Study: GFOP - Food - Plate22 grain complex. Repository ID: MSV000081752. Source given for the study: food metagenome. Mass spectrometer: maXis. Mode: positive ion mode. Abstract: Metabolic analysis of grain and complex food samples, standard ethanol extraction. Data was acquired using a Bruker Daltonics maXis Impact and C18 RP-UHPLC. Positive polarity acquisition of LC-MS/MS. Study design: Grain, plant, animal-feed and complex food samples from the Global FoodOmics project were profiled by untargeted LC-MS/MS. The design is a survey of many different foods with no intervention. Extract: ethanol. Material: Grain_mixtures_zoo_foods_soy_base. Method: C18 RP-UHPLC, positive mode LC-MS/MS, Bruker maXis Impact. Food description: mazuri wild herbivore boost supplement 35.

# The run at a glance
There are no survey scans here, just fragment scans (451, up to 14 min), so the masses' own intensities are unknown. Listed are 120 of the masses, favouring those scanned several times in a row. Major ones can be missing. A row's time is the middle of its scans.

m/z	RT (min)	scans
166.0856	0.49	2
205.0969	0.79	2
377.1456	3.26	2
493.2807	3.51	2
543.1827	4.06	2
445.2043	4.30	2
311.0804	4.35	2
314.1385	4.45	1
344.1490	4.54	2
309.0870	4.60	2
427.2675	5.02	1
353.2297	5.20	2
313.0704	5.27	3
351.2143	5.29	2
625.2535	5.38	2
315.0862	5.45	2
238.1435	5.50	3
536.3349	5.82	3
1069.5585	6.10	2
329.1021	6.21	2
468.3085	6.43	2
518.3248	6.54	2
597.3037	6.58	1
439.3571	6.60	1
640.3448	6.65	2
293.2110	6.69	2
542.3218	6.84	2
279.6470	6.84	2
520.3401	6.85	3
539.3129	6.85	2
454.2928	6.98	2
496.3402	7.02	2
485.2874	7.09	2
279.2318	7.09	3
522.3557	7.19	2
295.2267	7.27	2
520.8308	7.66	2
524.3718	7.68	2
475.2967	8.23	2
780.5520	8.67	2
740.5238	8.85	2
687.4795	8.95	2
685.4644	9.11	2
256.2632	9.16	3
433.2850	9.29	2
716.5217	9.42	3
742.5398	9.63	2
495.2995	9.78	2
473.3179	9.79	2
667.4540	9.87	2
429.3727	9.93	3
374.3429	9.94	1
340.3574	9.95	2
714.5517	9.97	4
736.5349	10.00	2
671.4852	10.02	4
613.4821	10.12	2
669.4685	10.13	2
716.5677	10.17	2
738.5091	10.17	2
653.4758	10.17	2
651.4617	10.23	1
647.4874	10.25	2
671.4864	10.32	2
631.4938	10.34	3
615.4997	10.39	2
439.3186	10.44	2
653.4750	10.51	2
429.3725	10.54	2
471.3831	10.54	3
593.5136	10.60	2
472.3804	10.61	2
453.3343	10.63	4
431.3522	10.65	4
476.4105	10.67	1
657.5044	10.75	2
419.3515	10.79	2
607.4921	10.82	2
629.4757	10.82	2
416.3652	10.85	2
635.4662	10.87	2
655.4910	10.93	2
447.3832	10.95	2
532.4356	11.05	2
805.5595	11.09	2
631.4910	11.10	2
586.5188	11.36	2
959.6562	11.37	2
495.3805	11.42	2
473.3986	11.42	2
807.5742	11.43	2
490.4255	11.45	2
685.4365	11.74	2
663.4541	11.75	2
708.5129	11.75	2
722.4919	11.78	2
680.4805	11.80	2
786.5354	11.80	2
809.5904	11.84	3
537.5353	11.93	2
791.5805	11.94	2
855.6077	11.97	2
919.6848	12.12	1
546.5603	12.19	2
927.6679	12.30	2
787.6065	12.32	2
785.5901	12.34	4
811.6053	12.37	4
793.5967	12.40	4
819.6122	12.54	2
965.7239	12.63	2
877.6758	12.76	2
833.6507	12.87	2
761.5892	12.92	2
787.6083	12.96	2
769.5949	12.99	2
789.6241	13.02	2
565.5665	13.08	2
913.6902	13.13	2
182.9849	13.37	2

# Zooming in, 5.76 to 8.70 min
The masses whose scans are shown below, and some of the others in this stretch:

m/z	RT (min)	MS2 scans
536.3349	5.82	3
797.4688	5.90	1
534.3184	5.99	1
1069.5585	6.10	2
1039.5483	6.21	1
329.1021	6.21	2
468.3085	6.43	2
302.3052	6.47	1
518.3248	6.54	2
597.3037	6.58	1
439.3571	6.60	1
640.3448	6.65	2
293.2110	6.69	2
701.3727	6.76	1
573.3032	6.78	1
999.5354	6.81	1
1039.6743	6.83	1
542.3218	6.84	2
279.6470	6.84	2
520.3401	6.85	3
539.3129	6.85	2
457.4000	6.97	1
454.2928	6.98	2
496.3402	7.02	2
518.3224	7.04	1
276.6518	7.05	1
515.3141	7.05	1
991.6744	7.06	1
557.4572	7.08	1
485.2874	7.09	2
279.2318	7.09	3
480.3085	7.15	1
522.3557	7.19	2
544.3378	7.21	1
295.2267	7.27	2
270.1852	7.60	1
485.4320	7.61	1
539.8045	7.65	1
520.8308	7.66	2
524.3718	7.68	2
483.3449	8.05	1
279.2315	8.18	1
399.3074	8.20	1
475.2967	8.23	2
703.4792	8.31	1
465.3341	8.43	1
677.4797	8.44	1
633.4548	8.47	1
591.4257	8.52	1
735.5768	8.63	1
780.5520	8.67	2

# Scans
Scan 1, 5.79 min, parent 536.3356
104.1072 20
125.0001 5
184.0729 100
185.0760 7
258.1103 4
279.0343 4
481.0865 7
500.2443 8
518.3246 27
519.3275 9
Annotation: Ion C26H51NO8P+, likely [M+H]+ of C26H50NO8P; structure open. Estimated probability 0.79.
Peak formulas, by exact mass:
518.3246 C26H49NO7P+ (H2O lost)
184.0729 C5H15NO4P+
125.0001 C2H6O4P+
104.1072 C5H14NO+

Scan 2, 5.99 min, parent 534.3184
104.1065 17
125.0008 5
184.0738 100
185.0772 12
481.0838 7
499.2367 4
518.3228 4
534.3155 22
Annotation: Tentatively the lipid PC 18:2 (C26H48NO8P, [M+H]+). Estimated probability 0.62.
Peak formulas, by exact mass:
534.3155 C26H49NO8P+ precursor
184.0738 C5H15NO4P+
104.1065 C5H14NO+

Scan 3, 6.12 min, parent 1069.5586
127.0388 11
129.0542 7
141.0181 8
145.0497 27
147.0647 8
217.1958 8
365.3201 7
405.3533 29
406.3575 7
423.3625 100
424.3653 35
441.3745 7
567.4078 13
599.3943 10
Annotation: [M+H]+ of C54H84O21; probably Soyasaponin bg, CC1=C(O)C(=O)CC(OC2CC(C)(C)CC3C4=CCC5C6(C)CCC(OC7OC(C(=O)O)C(O)C(O)C7OC7OC(CO)C(O)C(O)C7OC7OC(C)C(O)C(O)C7O)C(C)(CO)C6CCC5(C)C4(C)CCC23C)O1 or a near isomer. Estimated probability 0.72.
Peak formulas, by exact mass:
599.3943 C36H55O7+
423.3625 C30H47O+
365.3201 C27H41+
147.0647 C6H11O4+
145.0497 C6H9O4+
141.0181 C6H5O4+
129.0542 C6H9O3+
127.0388 C6H7O3+

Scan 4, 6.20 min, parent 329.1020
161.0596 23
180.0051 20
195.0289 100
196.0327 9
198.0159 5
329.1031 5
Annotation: Likely Betagarin, COc1ccccc1C1CC(=O)c2c(cc3c(c2OC)OCO3)O1 (C18H16O6, [M+H]+). Estimated probability 0.74.
Ranked candidates for C18H16O6 [M+H]+:
0.74 Betagarin, COc1ccccc1C1CC(=O)c2c(cc3c(c2OC)OCO3)O1
0.26 other
Peak formulas, by exact mass:
329.1031 C18H17O6+ precursor
195.0289 C9H7O5+ (C9H10O lost)
161.0596 C10H9O2+ (C8H8O4 lost)

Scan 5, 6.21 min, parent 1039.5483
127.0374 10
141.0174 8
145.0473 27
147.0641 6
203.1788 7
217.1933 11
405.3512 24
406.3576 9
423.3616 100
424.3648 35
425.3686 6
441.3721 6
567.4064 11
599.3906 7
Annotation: [M+H]+ of C53H82O20; probably 3-Rha(1-2)Ara(1-2)GluA-22-DDMP Soyasaponenol B (NMR), CC1=C(O)C(=O)CC(OC2CC(C)(C)CC3C4=CCC5C6(C)CCC(OC7OC(C(=O)O)C(O)C(O)C7OC7OCC(O)C(O)C7OC7OC(C)C(O)C(O)C7O)C(C)(CO)C6CCC5(C)C4(C)CCC23C)O1 or a near isomer. Estimated probability 0.80.
Peak formulas, by exact mass:
599.3906 C36H55O7+
441.3721 C30H49O2+
423.3616 C30H47O+
405.3512 C30H45+
203.1788 C15H23+
147.0641 C6H11O4+
141.0174 C6H5O4+

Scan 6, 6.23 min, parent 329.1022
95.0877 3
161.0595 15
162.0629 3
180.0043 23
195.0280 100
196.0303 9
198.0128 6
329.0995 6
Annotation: Likely Betagarin, COc1ccccc1C1CC(=O)c2c(cc3c(c2OC)OCO3)O1 (C18H16O6, [M+H]+). Estimated probability 0.74. Likely class: Flavonoids.
Ranked candidates for C18H16O6 [M+H]+:
0.74 Betagarin, COc1ccccc1C1CC(=O)c2c(cc3c(c2OC)OCO3)O1
0.26 other
Peak formulas, by exact mass:
329.0995 C18H17O6+ precursor
195.0280 C9H7O5+ (C9H10O lost)
161.0595 C10H9O2+ (C8H8O4 lost)

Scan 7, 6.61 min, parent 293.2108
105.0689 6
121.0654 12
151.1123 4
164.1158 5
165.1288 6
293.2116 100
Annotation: Ion formula probably C18H29O3+. Estimated probability 0.72.
Ranked candidates for C18H28O3 [M+H]+:
0.12 1-[3-[2-(1-hydroxycyclohexyl)ethyl]phenyl]butane-1,2-diol, CCC(O)C(O)c1cccc(CCC2(O)CCCCC2)c1
0.88 other
Peak formulas, by exact mass:
293.2116 C18H29O3+ precursor
151.1123 C10H15O+ (C8H14O2 lost)
121.0654 C8H9O+ (C10H20O2 lost)
105.0689 C8H9+ (C10H20O3 lost)

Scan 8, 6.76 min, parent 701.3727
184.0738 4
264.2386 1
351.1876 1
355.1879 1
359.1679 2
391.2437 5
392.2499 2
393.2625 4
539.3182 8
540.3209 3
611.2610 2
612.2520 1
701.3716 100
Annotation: Losses from the precursor: C6H10O5 to 539.3182.

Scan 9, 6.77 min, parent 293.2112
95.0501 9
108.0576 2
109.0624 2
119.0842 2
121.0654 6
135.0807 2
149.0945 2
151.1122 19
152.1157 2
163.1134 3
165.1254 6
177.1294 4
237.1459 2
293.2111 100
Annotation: Ion formula probably C18H29O3+. This scan alone may not settle the call.

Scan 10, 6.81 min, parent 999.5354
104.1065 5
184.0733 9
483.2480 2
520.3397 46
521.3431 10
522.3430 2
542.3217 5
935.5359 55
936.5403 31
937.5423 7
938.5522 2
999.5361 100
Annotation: Ion formula probably C51H76N8NaO9S+.

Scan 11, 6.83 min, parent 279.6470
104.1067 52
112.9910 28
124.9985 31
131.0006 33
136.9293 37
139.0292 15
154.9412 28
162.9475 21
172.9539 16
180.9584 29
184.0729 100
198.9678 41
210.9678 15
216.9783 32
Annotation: Unknown.

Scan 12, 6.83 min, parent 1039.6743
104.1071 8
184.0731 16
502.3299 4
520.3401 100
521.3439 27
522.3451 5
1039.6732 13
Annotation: Ion formula probably C52H101N2O14P2+. Some main peaks are unassigned, so the spectrum may be mixed.

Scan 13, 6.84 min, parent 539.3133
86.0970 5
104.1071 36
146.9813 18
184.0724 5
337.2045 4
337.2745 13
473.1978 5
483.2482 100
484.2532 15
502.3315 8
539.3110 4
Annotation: Losses from the precursor: C4H8 to 483.2482. Small ions: 104.1071 C5H14NO+.

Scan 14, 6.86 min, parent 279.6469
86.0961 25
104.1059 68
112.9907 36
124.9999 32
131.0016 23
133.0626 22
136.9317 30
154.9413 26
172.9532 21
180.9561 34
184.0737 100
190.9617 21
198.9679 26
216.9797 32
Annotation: Not annotated.

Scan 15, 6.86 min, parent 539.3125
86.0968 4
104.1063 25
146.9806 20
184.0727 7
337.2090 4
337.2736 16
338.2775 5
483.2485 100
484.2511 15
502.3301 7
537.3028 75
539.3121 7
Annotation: Losses from the precursor: C4H8 to 483.2485. Small ions: 104.1063 C5H14NO+.

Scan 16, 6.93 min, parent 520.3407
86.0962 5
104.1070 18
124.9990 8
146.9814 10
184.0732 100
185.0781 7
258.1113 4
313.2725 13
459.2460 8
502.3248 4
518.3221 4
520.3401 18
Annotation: Tentatively the lipid LPC 18:2 (C26H50NO7P, [M+H]+). Estimated probability 0.54.
Peak formulas, by exact mass:
520.3401 C26H51NO7P+ precursor
313.2725 C19H37O3+
258.1113 C15H16NO3+
184.0732 C5H15NO4P+
124.9990 C2H6O4P+
104.1070 C5H14NO+
86.0962 C5H12N+

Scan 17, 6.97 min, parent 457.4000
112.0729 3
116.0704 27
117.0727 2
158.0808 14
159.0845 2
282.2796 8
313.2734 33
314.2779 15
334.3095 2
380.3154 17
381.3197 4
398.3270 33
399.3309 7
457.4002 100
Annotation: Losses from the precursor: C3H9N to 398.3270. Candidate ion formulas, none certain: C26H53N2O4+, score 0.53. Top candidate: [M+H]+ of C26H52N2O4. Under C26H53N2O4+: peaks explained: 398.3270 C23H44NO4+, 380.3154 C23H42NO3+, 313.2734 C19H37O3+, 282.2796 C18H36NO+, 158.0808 C7H12NO3+, 116.0704 C5H10NO2+.

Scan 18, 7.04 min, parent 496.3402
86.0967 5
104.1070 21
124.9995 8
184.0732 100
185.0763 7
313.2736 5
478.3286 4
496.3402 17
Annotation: Lipid: LPC 16:0 (C24H50NO7P, [M+H]+). The spectrum gives chain length, not branching or attachment site.
Peak formulas, by exact mass:
496.3402 C24H51NO7P+ precursor
478.3286 C24H49NO6P+ (H2O lost)
313.2736 C19H37O3+ (C5H14NO4P lost)
184.0732 C5H15NO4P+
124.9995 C2H6O4P+
104.1070 C5H14NO+
86.0967 C5H12N+

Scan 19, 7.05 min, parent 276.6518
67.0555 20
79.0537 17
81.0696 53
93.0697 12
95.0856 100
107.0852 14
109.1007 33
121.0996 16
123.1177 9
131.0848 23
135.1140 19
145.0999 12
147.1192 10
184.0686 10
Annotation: No confident match or formula.

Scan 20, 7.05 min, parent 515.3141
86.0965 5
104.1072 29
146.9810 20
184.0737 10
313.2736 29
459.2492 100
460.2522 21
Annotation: Losses from the precursor: C4H8 to 459.2492. Small ions: 104.1072 C5H14NO+, 86.0965 C5H12N+.

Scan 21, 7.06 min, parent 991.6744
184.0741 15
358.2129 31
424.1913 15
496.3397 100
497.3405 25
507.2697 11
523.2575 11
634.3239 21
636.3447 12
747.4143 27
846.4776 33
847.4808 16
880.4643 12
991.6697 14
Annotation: Elutes with scan 18, and the two masses fit one molecule, C24H50NO7P, as [M+H]+ there and [2M+H]+ here. So this ion is probably C48H101N2O14P2+.

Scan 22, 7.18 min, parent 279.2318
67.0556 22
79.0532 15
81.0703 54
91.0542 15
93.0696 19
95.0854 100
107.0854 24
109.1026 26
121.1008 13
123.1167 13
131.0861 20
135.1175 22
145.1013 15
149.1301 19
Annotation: Likely the lipid FA 18:3 (C18H30O2, [M+H]+). Estimated probability 0.81.
Peak formulas, by exact mass:
145.1013 C11H13+
135.1175 C10H15+ (C8H16O2 lost)
131.0861 C10H11+
123.1167 C9H15+ (C9H16O2 lost)
121.1008 C9H13+ (C9H18O2 lost)
107.0854 C8H11+ (C10H20O2 lost)
95.0854 C7H11+ (C11H20O2 lost)
93.0696 C7H9+ (C11H22O2 lost)
91.0542 C7H7+ (C11H24O2 lost)
81.0703 C6H9+ (C12H22O2 lost)
79.0532 C6H7+

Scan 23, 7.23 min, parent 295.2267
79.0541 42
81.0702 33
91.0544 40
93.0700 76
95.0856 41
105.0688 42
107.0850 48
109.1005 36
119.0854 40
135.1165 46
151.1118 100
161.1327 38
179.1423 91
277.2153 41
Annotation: Ion C18H31O3+, likely [M+H]+ of C18H30O3; structure open. Estimated probability 0.82.
Peak formulas, by exact mass:
277.2153 C18H29O2+ (H2O lost)
179.1423 C12H19O+ (C6H12O2 lost)
161.1327 C12H17+ (C6H14O3 lost)
151.1118 C10H15O+ (C8H16O2 lost)
135.1165 C10H15+ (C8H16O3 lost)
119.0854 C9H11+ (C9H20O3 lost)
109.1005 C8H13+ (C10H18O3 lost)
107.0850 C8H11+ (C10H20O3 lost)
105.0688 C8H9+ (C10H22O3 lost)
95.0856 C7H11+
93.0700 C7H9+
91.0544 C7H7+
81.0702 C6H9+
79.0541 C6H7+

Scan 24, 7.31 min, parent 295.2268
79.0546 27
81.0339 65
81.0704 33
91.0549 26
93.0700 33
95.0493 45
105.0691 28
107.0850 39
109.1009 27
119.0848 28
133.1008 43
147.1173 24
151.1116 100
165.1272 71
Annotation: Tentatively the lipid FA 18:3;O (C18H30O3, [M+H]+). Estimated probability 0.59.
Peak formulas, by exact mass:
165.1272 C11H17O+ (C7H14O2 lost)
151.1116 C10H15O+ (C8H16O2 lost)
147.1173 C11H15+ (C7H16O3 lost)
133.1008 C10H13+ (C8H18O3 lost)
119.0848 C9H11+ (C9H20O3 lost)
109.1009 C8H13+ (C10H18O3 lost)
107.0850 C8H11+ (C10H20O3 lost)
105.0691 C8H9+ (C10H22O3 lost)
95.0493 C6H7O+
93.0700 C7H9+
91.0549 C7H7+
81.0704 C6H9+
81.0339 C5H5O+
79.0546 C6H7+

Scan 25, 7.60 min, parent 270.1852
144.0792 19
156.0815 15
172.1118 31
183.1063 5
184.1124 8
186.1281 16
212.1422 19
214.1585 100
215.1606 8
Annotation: Ion C18H24NO+, likely [M+H]+ of C18H23NO; structure open. Estimated probability 0.90.
Peak formulas, by exact mass:
214.1585 C15H20N+ (C3H4O lost)
212.1422 C15H18N+ (C3H6O lost)
186.1281 C13H16N+ (C5H8O lost)
184.1124 C13H14N+ (C5H10O lost)
172.1118 C12H14N+ (C6H10O lost)

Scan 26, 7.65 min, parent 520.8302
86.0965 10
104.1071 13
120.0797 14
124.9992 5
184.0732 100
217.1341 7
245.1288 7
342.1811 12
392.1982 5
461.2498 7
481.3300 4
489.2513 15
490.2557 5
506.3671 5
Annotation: Small ions: 120.0797 C8H10N+, 104.1071 C5H14NO+, 86.0965 C5H12N+.

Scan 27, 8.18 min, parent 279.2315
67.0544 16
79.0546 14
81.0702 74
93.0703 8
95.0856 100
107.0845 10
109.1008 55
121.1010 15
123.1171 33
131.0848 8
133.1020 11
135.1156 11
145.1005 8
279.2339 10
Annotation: Likely the lipid FA 18:3 (C18H30O2, [M+H]+). Estimated probability 0.82.
Peak formulas, by exact mass:
279.2339 C18H31O2+ precursor
145.1005 C11H13+
135.1156 C10H15+ (C8H16O2 lost)
131.0848 C10H11+
123.1171 C9H15+ (C9H16O2 lost)
121.1010 C9H13+ (C9H18O2 lost)
109.1008 C8H13+ (C10H18O2 lost)
107.0845 C8H11+ (C10H20O2 lost)
95.0856 C7H11+ (C11H20O2 lost)
93.0703 C7H9+ (C11H22O2 lost)
81.0702 C6H9+ (C12H22O2 lost)
79.0546 C6H7+
67.0544 C5H7+

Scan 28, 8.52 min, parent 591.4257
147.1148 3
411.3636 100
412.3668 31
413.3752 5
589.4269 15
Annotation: Ion formula probably C35H59O7+. This spectrum alone may not be enough to confirm it. Estimated probability 0.58.
Ranked candidates for C35H58O7 [M+H]+:
0.24 CCC(CCC(C)C1CCC2C3C(=O)C=C4CC(OC5OC(CO)C(O)C(O)C5O)CCC4(C)C3CCC12C)C(C)C
0.76 other
Peak formulas, by exact mass:
413.3752 C29H49O+ (C6H10O6 lost)
411.3636 C29H47O+ (C6H12O6 lost)

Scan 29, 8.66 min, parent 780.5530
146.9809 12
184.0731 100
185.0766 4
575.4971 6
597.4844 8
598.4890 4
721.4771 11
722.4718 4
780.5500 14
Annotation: Ion formula probably C42H80NNaO8P+. Estimated probability 0.62.
Peak formulas, by exact mass:
780.5500 C42H80NNaO8P+ precursor
721.4771 C39H71NaO8P+ (C3H9N lost)
146.9809 C2H5NaO4P+

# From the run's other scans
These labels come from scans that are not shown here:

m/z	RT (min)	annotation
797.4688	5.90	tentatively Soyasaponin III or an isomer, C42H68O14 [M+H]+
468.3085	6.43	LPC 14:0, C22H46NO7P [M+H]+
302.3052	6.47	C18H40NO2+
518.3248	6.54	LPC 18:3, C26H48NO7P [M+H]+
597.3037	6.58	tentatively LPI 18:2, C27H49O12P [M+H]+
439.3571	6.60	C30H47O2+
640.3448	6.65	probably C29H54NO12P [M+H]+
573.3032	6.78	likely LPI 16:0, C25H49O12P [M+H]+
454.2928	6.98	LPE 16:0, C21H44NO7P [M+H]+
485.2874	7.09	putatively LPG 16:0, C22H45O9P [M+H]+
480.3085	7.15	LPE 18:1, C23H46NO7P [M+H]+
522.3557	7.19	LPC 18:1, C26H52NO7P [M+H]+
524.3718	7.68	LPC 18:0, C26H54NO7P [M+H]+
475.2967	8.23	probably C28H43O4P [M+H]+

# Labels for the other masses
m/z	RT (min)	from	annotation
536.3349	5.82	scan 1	probably C26H50NO8P [M+H]+
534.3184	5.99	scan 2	tentatively PC 18:2, C26H48NO8P [M+H]+
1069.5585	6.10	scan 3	likely Soyasaponin bg or an isomer, C54H84O21 [M+H]+
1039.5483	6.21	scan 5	likely 3-Rha(1-2)Ara(1-2)GluA-22-DDMP Soyasaponenol B (NMR) or an isomer, C53H82O20 [M+H]+
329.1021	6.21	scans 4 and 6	likely Betagarin, C18H16O6 [M+H]+
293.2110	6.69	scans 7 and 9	tentatively C18H29O3+
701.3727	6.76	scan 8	no label
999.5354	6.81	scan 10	tentatively C51H76N8NaO9S+
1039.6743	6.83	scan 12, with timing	probably [2M+H]+ of the molecule that gives 520.3401 (tentatively LPC 18:2)
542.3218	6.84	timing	probably [M+Na]+ of the molecule that gives 520.3401 (tentatively LPC 18:2)
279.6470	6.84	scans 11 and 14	no label
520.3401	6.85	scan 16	tentatively LPC 18:2, C26H50NO7P [M+H]+
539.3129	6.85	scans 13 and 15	no label
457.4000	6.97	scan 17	no label
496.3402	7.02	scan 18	LPC 16:0, C24H50NO7P [M+H]+
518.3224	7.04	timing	probably [M+Na]+ of the molecule that gives 496.3402 (LPC 16:0)
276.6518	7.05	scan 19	no label
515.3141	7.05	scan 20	no label
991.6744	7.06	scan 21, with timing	probably [2M+H]+ of the molecule that gives 496.3402 (LPC 16:0)
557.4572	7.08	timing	probably [2M+H]+ of the molecule that gives 279.2318 (likely FA 18:3)
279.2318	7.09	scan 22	likely FA 18:3, C18H30O2 [M+H]+
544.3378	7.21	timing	probably [M+Na]+ of the molecule that gives 522.3557 (LPC 18:1)
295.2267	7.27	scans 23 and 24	tentatively FA 18:3;O, C18H30O3 [M+H]+
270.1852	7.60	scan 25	probably C18H23NO [M+H]+
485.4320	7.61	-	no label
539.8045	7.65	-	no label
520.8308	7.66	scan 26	no label
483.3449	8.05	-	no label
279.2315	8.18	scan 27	likely FA 18:3, C18H30O2 [M+H]+
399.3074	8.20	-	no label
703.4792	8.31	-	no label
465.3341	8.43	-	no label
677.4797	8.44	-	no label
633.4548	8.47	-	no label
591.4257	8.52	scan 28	tentatively C35H59O7+
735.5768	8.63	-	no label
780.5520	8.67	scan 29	tentatively C42H80NNaO8P+

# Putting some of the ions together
- At 6.85 min, 3 masses probably come from one molecule, tentatively LPC 18:2 (C26H50NO7P): 520.3401 [M+H]+, 542.3218 [M+Na]+ and 1039.6743 [2M+H]+.
- At 7.02 min, 3 masses probably come from one molecule, LPC 16:0 (C24H50NO7P): 496.3402 [M+H]+, 518.3224 [M+Na]+ and 991.6744 [2M+H]+.
- At 7.09 min, 2 masses probably come from one molecule, likely FA 18:3 (C18H30O2): 279.2318 [M+H]+ and 557.4572 [2M+H]+.
- At 7.19 min, 2 masses probably come from one molecule, LPC 18:1 (C26H52NO7P): 522.3557 [M+H]+ and 544.3378 [M+Na]+.